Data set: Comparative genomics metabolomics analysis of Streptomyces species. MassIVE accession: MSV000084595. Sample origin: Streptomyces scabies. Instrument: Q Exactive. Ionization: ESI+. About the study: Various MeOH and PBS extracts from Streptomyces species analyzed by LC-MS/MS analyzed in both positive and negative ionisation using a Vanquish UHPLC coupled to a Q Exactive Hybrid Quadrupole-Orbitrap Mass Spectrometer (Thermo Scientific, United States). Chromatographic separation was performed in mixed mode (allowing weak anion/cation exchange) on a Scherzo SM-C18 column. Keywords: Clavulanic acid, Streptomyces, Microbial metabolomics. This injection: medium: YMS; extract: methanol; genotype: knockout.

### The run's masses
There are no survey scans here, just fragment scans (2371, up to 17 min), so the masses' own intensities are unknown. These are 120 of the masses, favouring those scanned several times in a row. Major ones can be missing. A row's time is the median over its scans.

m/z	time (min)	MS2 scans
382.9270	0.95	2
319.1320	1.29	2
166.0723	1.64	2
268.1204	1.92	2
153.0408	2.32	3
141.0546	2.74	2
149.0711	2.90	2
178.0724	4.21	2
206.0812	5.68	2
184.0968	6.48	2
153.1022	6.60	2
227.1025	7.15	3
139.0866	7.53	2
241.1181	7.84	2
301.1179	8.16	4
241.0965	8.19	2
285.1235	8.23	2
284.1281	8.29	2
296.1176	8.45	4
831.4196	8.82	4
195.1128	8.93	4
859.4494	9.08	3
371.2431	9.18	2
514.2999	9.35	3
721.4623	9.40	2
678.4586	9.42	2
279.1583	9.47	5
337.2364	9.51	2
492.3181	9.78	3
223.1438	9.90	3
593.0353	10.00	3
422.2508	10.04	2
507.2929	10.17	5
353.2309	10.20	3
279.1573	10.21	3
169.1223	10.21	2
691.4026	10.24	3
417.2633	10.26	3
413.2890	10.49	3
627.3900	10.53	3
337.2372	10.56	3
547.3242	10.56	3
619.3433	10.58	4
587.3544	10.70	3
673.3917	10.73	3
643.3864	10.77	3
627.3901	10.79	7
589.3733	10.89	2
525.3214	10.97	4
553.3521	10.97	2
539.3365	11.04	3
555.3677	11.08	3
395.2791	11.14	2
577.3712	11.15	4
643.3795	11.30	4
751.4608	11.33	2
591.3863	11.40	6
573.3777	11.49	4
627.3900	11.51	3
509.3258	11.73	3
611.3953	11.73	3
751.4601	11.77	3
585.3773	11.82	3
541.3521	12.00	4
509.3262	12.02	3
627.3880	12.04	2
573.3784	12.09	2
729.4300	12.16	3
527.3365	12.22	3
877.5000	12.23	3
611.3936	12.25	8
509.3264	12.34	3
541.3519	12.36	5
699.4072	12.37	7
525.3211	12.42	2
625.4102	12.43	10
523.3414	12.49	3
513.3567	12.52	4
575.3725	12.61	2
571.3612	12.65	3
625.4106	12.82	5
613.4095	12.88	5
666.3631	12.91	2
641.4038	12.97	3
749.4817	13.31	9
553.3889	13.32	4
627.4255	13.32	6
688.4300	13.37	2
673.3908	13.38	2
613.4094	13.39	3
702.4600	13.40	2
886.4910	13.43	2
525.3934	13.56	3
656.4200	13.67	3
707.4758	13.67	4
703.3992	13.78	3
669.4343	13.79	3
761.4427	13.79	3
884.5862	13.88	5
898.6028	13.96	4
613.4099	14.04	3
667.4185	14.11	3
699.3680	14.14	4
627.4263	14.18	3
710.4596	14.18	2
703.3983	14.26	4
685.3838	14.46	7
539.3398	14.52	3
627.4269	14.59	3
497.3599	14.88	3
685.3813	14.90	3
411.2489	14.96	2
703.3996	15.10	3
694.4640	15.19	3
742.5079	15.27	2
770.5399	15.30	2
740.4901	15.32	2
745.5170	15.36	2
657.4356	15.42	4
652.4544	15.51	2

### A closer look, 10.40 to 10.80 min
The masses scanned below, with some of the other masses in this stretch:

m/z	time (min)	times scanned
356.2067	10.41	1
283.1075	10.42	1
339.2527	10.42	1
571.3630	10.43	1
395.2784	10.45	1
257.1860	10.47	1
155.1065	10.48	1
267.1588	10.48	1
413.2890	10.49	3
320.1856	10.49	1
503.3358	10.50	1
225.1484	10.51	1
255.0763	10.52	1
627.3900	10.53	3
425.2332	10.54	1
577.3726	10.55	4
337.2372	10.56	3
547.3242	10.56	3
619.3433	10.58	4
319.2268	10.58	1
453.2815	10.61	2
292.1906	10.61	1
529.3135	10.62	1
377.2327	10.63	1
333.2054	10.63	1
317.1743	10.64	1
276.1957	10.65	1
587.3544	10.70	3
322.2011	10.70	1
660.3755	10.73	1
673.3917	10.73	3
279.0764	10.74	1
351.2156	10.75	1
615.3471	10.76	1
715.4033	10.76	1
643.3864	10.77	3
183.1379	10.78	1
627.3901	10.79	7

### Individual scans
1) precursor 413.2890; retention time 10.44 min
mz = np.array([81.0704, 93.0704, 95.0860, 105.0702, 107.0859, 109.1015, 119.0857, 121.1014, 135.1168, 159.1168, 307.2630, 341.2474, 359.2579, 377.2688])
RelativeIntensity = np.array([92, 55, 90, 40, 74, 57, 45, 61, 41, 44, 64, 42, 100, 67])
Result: Likely formula C23H40O6 ([M+H]+, ion C23H41O6+).
Peak assignments: m/z 377.2688 C23H37O4+; m/z 359.2579 C23H35O3+; m/z 341.2474 C23H33O2+; m/z 307.2630 C20H35O2+; m/z 159.1168 C12H15+; m/z 135.1168 C10H15+; m/z 121.1014 C9H13+; m/z 119.0857 C9H11+; m/z 109.1015 C8H13+; m/z 107.0859 C8H11+; m/z 105.0702 C8H9+; m/z 95.0860 C7H11+; m/z 93.0704 C7H9+; m/z 81.0704 C6H9+

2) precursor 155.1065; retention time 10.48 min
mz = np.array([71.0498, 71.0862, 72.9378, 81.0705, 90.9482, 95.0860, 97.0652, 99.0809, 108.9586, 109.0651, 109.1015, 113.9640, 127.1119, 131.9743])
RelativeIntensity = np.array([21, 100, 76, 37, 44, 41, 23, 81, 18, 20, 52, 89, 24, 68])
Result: Ion formula C9H15O2+; adduct and structure open.
Peak assignments: m/z 127.1119 C8H15O+; m/z 109.1015 C8H13+; m/z 109.0651 C7H9O+; m/z 99.0809 C6H11O+; m/z 97.0652 C6H9O+; m/z 95.0860 C7H11+; m/z 81.0705 C6H9+; m/z 71.0862 C5H11+; m/z 71.0498 C4H7O+
Structure candidates, most likely first: 5-pentyl-3H-furan-2-one, CCCCCC1=CCC(=O)O1 as [M+H]+ (5%); 4-oxononanoic acid, CCCCCC(=O)CCC(=O)O as [M+H-H2O]+ (5%); not listed (90%)

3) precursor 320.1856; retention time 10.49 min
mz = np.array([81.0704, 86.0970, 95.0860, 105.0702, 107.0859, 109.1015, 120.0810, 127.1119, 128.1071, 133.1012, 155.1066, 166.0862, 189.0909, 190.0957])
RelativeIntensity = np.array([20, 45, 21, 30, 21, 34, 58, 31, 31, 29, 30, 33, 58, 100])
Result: Likely formula C18H25NO4 ([M+H]+, ion C18H26NO4+).
Peak assignments: m/z 189.0909 C12H13O2+; m/z 166.0862 C9H12NO2+; m/z 155.1066 C9H15O2+; m/z 133.1012 C10H13+; m/z 128.1071 C7H14NO+; m/z 127.1119 C8H15O+; m/z 120.0810 C8H10N+; m/z 109.1015 C8H13+; m/z 107.0859 C8H11+; m/z 105.0702 C8H9+; m/z 95.0860 C7H11+; m/z 86.0970 C5H12N+; m/z 81.0704 C6H9+

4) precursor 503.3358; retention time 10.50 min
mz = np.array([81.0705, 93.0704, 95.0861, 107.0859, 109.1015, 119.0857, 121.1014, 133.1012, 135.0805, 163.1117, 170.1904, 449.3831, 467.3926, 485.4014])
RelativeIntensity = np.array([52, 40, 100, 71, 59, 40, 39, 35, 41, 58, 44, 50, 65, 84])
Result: Fragments with one fitting formula: 170.1904 C11H24N+, 163.1117 C11H15O+, 135.0805 C9H11O+, 133.1012 C10H13+, 121.1014 C9H13+, 119.0857 C9H11+, 109.1015 C8H13+, 107.0859 C8H11+, 95.0861 C7H11+, 93.0704 C7H9+, 81.0705 C6H9+.

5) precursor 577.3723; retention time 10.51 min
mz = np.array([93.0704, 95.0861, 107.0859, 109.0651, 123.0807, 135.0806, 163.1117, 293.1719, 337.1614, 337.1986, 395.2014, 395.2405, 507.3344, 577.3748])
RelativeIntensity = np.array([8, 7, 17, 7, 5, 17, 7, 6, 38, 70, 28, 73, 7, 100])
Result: Fragments with one fitting formula: 163.1117 C11H15O+, 135.0806 C9H11O+, 123.0807 C8H11O+, 109.0651 C7H9O+, 107.0859 C8H11+, 95.0861 C7H11+, 93.0704 C7H9+.

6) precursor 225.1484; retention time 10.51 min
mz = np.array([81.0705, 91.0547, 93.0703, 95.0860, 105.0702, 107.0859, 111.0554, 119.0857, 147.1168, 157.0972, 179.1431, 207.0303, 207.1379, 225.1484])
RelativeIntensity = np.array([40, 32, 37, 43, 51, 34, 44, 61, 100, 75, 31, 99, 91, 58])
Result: Losses from the precursor: H2O to 207.1379, CH2O2 to 179.1431. Fragments with one fitting formula: 157.0972 C7H13N2O2+, 147.1168 C11H15+, 119.0857 C9H11+, 107.0859 C8H11+, 105.0702 C8H9+, 95.0860 C7H11+, 93.0703 C7H9+, 91.0547 C7H7+, 81.0705 C6H9+.

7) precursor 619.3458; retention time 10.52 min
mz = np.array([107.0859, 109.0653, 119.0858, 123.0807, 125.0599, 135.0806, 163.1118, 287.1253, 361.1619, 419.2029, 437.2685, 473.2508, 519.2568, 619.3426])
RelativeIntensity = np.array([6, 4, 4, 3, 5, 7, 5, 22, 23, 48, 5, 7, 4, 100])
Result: Fragments with one fitting formula: 163.1118 C11H15O+, 135.0806 C9H11O+, 125.0599 C7H9O2+, 123.0807 C8H11O+, 119.0858 C9H11+, 109.0653 C7H9O+, 107.0859 C8H11+.

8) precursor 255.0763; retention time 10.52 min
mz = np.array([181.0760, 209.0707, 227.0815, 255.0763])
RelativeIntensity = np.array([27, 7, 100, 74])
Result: Likely formula C14H10N2O3 ([M+H]+, ion C14H11N2O3+).
Peak assignments: m/z 255.0763 C14H11N2O3+ precursor; m/z 227.0815 C13H11N2O2+; m/z 209.0707 C13H9N2O+; m/z 181.0760 C12H9N2+
Structure candidates for C14H10N2O3 [M+H]+, most likely first: 9H-Pyrido(3,4-b)indole-3-carboxylic acid, 1-acetyl-, CC(=O)c1nc(C(=O)O)cc2c1[nH]c1ccccc12 (15%); O=C(O)c1cc2c([nH]c3ccccc32)c(C=CO)n1 (in silico) (5%); 5-methyl-4-oxo-1H-1,10-phenanthroline-2-carboxylic acid, Cc1cc2cccnc2c2[nH]c(C(=O)O)cc(=O)c12 (3%); not listed (77%)

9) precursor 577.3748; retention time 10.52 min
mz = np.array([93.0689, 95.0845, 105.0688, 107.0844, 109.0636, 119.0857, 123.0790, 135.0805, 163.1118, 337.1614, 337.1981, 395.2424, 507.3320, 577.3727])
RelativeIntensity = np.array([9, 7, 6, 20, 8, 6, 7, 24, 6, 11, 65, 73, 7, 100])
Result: Fragments with one fitting formula: 163.1118 C11H15O+, 135.0805 C9H11O+, 119.0857 C9H11+.

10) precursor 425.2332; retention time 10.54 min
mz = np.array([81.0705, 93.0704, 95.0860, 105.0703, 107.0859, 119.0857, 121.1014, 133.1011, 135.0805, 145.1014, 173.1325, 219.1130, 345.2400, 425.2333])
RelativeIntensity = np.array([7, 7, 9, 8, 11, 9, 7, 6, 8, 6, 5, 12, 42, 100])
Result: Fragments with one fitting formula: 173.1325 C13H17+, 145.1014 C11H13+, 135.0805 C9H11O+, 133.1011 C10H13+, 121.1014 C9H13+, 119.0857 C9H11+, 107.0859 C8H11+, 105.0703 C8H9+, 95.0860 C7H11+, 93.0704 C7H9+, 81.0705 C6H9+.

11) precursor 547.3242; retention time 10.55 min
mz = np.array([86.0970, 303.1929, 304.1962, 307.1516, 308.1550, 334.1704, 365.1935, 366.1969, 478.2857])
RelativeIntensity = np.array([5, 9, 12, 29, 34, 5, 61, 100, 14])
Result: Best ion formula, uncertain: C29H48NaO8+. Another ion of the same compound would help confirm this. Some main peaks are unassigned, so the spectrum may be mixed.

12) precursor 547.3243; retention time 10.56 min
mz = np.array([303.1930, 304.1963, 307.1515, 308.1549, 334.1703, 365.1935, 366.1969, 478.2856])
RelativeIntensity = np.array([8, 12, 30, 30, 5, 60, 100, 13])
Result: Best ion formula, uncertain: C29H48NaO8+. Another ion of the same compound would help confirm this. Some main peaks are unassigned, so the spectrum may be mixed.

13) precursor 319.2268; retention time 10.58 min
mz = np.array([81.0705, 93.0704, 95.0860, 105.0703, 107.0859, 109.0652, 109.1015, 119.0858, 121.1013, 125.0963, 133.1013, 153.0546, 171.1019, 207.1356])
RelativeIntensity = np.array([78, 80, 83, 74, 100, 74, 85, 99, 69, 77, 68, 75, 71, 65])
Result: Fragments with one fitting formula: 171.1019 C9H15O3+, 153.0546 C8H9O3+, 133.1013 C10H13+, 125.0963 C8H13O+, 121.1013 C9H13+, 119.0858 C9H11+, 109.1015 C8H13+, 109.0652 C7H9O+, 107.0859 C8H11+, 105.0703 C8H9+, 95.0860 C7H11+, 93.0704 C7H9+, 81.0705 C6H9+.

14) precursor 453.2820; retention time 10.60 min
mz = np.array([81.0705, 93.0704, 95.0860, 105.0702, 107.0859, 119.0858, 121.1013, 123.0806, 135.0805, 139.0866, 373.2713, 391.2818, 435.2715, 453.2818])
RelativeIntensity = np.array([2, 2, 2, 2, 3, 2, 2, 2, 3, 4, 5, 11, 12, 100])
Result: Tentative formulas, best first: C21H37N6O5+ 0.46. Losses from the precursor: H2O to 435.2715. Fragments with one fitting formula: 139.0866 C7H11N2O+, 135.0805 C9H11O+, 123.0806 C8H11O+, 121.1013 C9H13+, 119.0858 C9H11+, 107.0859 C8H11+, 105.0702 C8H9+, 95.0860 C7H11+, 93.0704 C7H9+, 81.0705 C6H9+.

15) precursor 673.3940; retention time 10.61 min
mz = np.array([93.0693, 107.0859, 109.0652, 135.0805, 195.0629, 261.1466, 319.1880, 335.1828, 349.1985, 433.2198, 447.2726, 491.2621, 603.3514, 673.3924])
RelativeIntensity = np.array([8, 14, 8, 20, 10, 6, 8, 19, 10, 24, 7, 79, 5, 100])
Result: Fragments with one fitting formula: 135.0805 C9H11O+, 109.0652 C7H9O+, 107.0859 C8H11+.

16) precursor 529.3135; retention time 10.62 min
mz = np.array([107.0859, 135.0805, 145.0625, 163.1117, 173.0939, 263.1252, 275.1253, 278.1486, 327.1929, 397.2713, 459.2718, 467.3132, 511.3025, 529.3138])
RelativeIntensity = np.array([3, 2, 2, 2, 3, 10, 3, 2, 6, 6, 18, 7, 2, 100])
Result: Best ion formula, uncertain: C29H46NaO7+.
Peak assignments: m/z 529.3138 C29H46NaO7+ precursor; m/z 511.3025 C29H44NaO6+; m/z 467.3132 C28H44NaO4+; m/z 459.2718 C25H40NaO6+; m/z 397.2713 C24H38NaO3+; m/z 327.1929 C19H28NaO3+; m/z 275.1253 C14H20NaO4+; m/z 263.1252 C13H20NaO4+; m/z 173.0939 C10H14NaO+; m/z 163.1117 C11H15O+; m/z 145.0625 C8H10NaO+; m/z 135.0805 C9H11O+; m/z 107.0859 C8H11+

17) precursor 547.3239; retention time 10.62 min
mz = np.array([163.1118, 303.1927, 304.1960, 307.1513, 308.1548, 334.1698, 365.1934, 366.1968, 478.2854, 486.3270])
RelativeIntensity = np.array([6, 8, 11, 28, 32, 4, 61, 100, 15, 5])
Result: Best ion formula, uncertain: C29H48NaO8+. Another ion of the same compound would help confirm this. Some main peaks are unassigned, so the spectrum may be mixed.

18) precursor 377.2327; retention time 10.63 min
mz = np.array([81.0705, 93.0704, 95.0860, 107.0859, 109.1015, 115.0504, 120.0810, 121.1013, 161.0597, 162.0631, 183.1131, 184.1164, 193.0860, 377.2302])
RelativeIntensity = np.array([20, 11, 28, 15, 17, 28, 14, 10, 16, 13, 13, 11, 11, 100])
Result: Fragments with one fitting formula: 121.1013 C9H13+, 120.0810 C8H10N+, 115.0504 C4H7N2O2+, 109.1015 C8H13+, 107.0859 C8H11+, 95.0860 C7H11+, 93.0704 C7H9+, 81.0705 C6H9+.

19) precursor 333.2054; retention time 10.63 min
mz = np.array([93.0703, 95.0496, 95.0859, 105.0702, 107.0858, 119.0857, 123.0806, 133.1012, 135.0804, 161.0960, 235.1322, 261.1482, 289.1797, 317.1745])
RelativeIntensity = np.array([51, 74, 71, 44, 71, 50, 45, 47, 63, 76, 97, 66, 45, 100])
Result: Likely formula C20H28O4 ([M+H]+, ion C20H29O4+).
Peak assignments: m/z 317.1745 C19H25O4+; m/z 289.1797 C18H25O3+; m/z 261.1482 C16H21O3+; m/z 161.0960 C11H13O+; m/z 135.0804 C9H11O+; m/z 133.1012 C10H13+; m/z 123.0806 C8H11O+; m/z 119.0857 C9H11+; m/z 107.0858 C8H11+; m/z 105.0702 C8H9+; m/z 95.0859 C7H11+; m/z 95.0496 C6H7O+; m/z 93.0703 C7H9+

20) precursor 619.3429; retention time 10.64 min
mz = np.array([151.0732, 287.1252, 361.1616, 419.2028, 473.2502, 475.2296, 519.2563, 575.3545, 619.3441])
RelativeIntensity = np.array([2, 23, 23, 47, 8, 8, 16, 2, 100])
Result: Likely formula C32H52O10 ([M+Na]+, ion C32H52NaO10+).

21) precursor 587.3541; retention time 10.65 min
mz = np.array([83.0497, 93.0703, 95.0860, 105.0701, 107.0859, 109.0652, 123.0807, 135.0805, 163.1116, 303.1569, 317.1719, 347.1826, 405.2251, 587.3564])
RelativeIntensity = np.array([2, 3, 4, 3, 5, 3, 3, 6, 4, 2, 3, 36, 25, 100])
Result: Tentative formulas, best first: C29H51N2O10+ 0.38. Fragments with one fitting formula: 163.1116 C11H15O+, 135.0805 C9H11O+, 123.0807 C8H11O+, 109.0652 C7H9O+, 107.0859 C8H11+, 105.0701 C8H9+, 95.0860 C7H11+, 93.0703 C7H9+, 83.0497 C5H7O+.

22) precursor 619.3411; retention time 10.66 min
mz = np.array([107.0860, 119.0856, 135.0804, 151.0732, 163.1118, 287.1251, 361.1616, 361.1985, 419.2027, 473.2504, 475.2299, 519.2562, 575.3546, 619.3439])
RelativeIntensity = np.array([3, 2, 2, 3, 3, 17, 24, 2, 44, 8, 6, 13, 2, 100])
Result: Fragments with one fitting formula: 163.1118 C11H15O+, 135.0804 C9H11O+, 107.0860 C8H11+.

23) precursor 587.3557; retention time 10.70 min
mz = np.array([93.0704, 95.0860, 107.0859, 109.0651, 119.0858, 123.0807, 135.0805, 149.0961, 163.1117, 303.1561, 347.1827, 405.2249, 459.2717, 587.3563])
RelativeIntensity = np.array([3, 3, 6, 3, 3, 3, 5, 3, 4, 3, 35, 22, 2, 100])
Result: Tentative formulas, best first: C27H56O11P+ 0.39; C32H52NaO8+ 0.19; C38H51O3S+ 0.12. Fragments with one fitting formula: 163.1117 C11H15O+, 149.0961 C10H13O+, 135.0805 C9H11O+, 123.0807 C8H11O+, 119.0858 C9H11+, 109.0651 C7H9O+, 107.0859 C8H11+, 95.0860 C7H11+, 93.0704 C7H9+.

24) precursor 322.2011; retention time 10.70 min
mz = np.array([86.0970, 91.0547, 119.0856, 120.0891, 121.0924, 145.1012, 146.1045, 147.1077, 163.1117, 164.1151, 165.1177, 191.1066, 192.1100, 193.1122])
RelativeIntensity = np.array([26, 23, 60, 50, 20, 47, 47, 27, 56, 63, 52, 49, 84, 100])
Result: Ion formula C18H28NO4+; adduct and structure open. Some main peaks are unassigned, so the spectrum may be mixed.

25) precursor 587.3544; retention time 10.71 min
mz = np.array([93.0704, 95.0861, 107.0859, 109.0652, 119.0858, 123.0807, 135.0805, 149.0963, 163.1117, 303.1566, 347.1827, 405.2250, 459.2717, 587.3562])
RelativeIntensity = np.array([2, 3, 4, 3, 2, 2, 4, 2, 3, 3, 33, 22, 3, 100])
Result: Tentative formulas, best first: C29H51N2O10+ 0.26. Fragments with one fitting formula: 163.1117 C11H15O+, 149.0963 C10H13O+, 135.0805 C9H11O+, 123.0807 C8H11O+, 119.0858 C9H11+, 109.0652 C7H9O+, 107.0859 C8H11+, 95.0861 C7H11+, 93.0704 C7H9+.

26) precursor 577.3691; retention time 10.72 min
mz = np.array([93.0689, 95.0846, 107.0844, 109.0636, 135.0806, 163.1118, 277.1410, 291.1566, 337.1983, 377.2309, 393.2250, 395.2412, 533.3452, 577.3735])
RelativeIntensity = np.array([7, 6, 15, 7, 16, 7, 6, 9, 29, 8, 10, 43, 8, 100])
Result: Fragments with one fitting formula: 163.1118 C11H15O+, 135.0806 C9H11O+.

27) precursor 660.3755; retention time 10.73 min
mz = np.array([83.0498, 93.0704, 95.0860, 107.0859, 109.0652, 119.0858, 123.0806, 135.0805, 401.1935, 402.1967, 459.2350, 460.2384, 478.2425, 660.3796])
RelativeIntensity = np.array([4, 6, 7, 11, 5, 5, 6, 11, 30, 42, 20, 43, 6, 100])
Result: Fragments with one fitting formula: 135.0805 C9H11O+, 123.0806 C8H11O+, 119.0858 C9H11+, 109.0652 C7H9O+, 107.0859 C8H11+, 95.0860 C7H11+, 93.0704 C7H9+.

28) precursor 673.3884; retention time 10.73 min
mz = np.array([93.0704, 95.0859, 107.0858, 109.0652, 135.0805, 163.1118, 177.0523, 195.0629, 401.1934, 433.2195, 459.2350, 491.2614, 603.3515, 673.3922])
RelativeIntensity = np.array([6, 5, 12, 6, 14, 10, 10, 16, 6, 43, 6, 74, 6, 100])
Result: Fragments with one fitting formula: 163.1118 C11H15O+, 135.0805 C9H11O+, 109.0652 C7H9O+, 107.0858 C8H11+, 95.0859 C7H11+, 93.0704 C7H9+.

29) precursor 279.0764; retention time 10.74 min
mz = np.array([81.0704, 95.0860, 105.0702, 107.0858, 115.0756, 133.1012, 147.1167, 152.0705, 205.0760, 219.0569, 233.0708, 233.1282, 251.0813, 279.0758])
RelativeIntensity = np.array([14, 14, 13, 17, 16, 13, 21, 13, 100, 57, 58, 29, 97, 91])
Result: Likely formula C16H10N2O3 ([M+H]+, ion C16H11N2O3+).

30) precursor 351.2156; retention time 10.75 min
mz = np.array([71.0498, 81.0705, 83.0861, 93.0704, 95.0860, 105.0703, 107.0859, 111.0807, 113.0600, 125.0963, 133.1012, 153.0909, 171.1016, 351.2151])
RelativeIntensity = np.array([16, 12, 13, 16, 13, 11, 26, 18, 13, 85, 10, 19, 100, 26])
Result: Ion formula C20H31O5+; adduct and structure open.
Peak assignments: m/z 351.2151 C20H31O5+ precursor; m/z 171.1016 C9H15O3+; m/z 153.0909 C9H13O2+; m/z 133.1012 C10H13+; m/z 125.0963 C8H13O+; m/z 113.0600 C6H9O2+; m/z 111.0807 C7H11O+; m/z 107.0859 C8H11+; m/z 105.0703 C8H9+; m/z 95.0860 C7H11+; m/z 93.0704 C7H9+; m/z 83.0861 C6H11+; m/z 81.0705 C6H9+; m/z 71.0498 C4H7O+

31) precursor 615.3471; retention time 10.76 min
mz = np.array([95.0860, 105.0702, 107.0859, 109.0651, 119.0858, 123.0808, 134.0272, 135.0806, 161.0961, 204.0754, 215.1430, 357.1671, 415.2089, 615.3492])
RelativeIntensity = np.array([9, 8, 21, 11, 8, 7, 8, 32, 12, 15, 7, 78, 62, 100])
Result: Fragments with one fitting formula: 161.0961 C11H13O+, 135.0806 C9H11O+, 123.0808 C8H11O+, 119.0858 C9H11+, 109.0651 C7H9O+, 107.0859 C8H11+, 105.0702 C8H9+, 95.0860 C7H11+.

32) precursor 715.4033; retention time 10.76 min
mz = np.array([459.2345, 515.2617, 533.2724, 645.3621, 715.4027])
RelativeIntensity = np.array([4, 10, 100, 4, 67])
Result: Likely formula C38H60O11 ([M+Na]+, ion C38H60NaO11+).
Peak assignments: m/z 715.4027 C38H60NaO11+ precursor; m/z 645.3621 C34H54NaO10+; m/z 533.2724 C27H42NaO9+; m/z 515.2617 C27H40NaO8+

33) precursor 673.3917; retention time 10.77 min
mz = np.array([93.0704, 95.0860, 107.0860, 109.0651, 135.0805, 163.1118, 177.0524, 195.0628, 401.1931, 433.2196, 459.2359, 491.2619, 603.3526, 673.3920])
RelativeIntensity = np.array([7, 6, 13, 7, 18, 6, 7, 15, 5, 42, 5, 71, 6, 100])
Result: Best ion formula, uncertain: C36H58NaO10+. Another ion of the same compound would help confirm this.
Peak assignments: m/z 673.3920 C36H58NaO10+ precursor; m/z 491.2619 C25H40NaO8+; m/z 459.2359 C24H36NaO7+; m/z 433.2196 C22H34NaO7+; m/z 401.1931 C21H30NaO6+; m/z 195.0628 C8H12NaO4+; m/z 177.0524 C8H10NaO3+; m/z 163.1118 C11H15O+; m/z 135.0805 C9H11O+; m/z 109.0651 C7H9O+; m/z 107.0860 C8H11+; m/z 95.0860 C7H11+; m/z 93.0704 C7H9+

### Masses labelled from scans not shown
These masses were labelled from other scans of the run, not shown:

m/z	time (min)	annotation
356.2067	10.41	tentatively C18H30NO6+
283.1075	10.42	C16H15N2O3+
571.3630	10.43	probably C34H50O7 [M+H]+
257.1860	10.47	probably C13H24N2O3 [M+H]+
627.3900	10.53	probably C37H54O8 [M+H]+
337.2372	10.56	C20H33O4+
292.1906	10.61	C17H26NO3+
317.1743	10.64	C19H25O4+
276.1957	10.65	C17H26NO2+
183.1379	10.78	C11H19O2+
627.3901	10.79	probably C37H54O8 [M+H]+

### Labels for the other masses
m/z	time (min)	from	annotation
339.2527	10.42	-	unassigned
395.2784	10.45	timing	probably [M+H-H2O]+ of the molecule that gives 413.2890 (C23H40O6)
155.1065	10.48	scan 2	C9H15O2+
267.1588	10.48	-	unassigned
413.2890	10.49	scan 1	probably C23H40O6 [M+H]+
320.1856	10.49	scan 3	probably C18H25NO4 [M+H]+
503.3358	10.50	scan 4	unassigned
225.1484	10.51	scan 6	unassigned
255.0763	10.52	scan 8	probably C14H10N2O3 [M+H]+
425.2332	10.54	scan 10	unassigned
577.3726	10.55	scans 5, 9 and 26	unassigned
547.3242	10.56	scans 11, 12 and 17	tentatively C29H48NaO8+ (the spectrum may be mixed)
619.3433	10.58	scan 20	probably C32H52O10 [M+Na]+
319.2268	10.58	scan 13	unassigned
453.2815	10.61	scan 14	unassigned
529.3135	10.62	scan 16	tentatively C29H46NaO7+
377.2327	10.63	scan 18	unassigned
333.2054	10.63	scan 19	probably C20H28O4 [M+H]+
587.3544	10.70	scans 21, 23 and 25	unassigned
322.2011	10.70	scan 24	probably C18H28NO4+ (the spectrum may be mixed)
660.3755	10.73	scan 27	unassigned
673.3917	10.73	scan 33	tentatively C36H58NaO10+
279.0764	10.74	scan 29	probably C16H10N2O3 [M+H]+
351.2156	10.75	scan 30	C20H31O5+
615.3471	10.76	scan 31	unassigned
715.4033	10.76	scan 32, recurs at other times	probably C38H60O11 [M+Na]+ (perhaps background, or a peak's tail)
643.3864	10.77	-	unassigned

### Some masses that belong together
- At 10.49 min, 2 masses probably come from one molecule, C23H40O6: 413.2890 [M+H]+ and 395.2784 [M+H-H2O]+.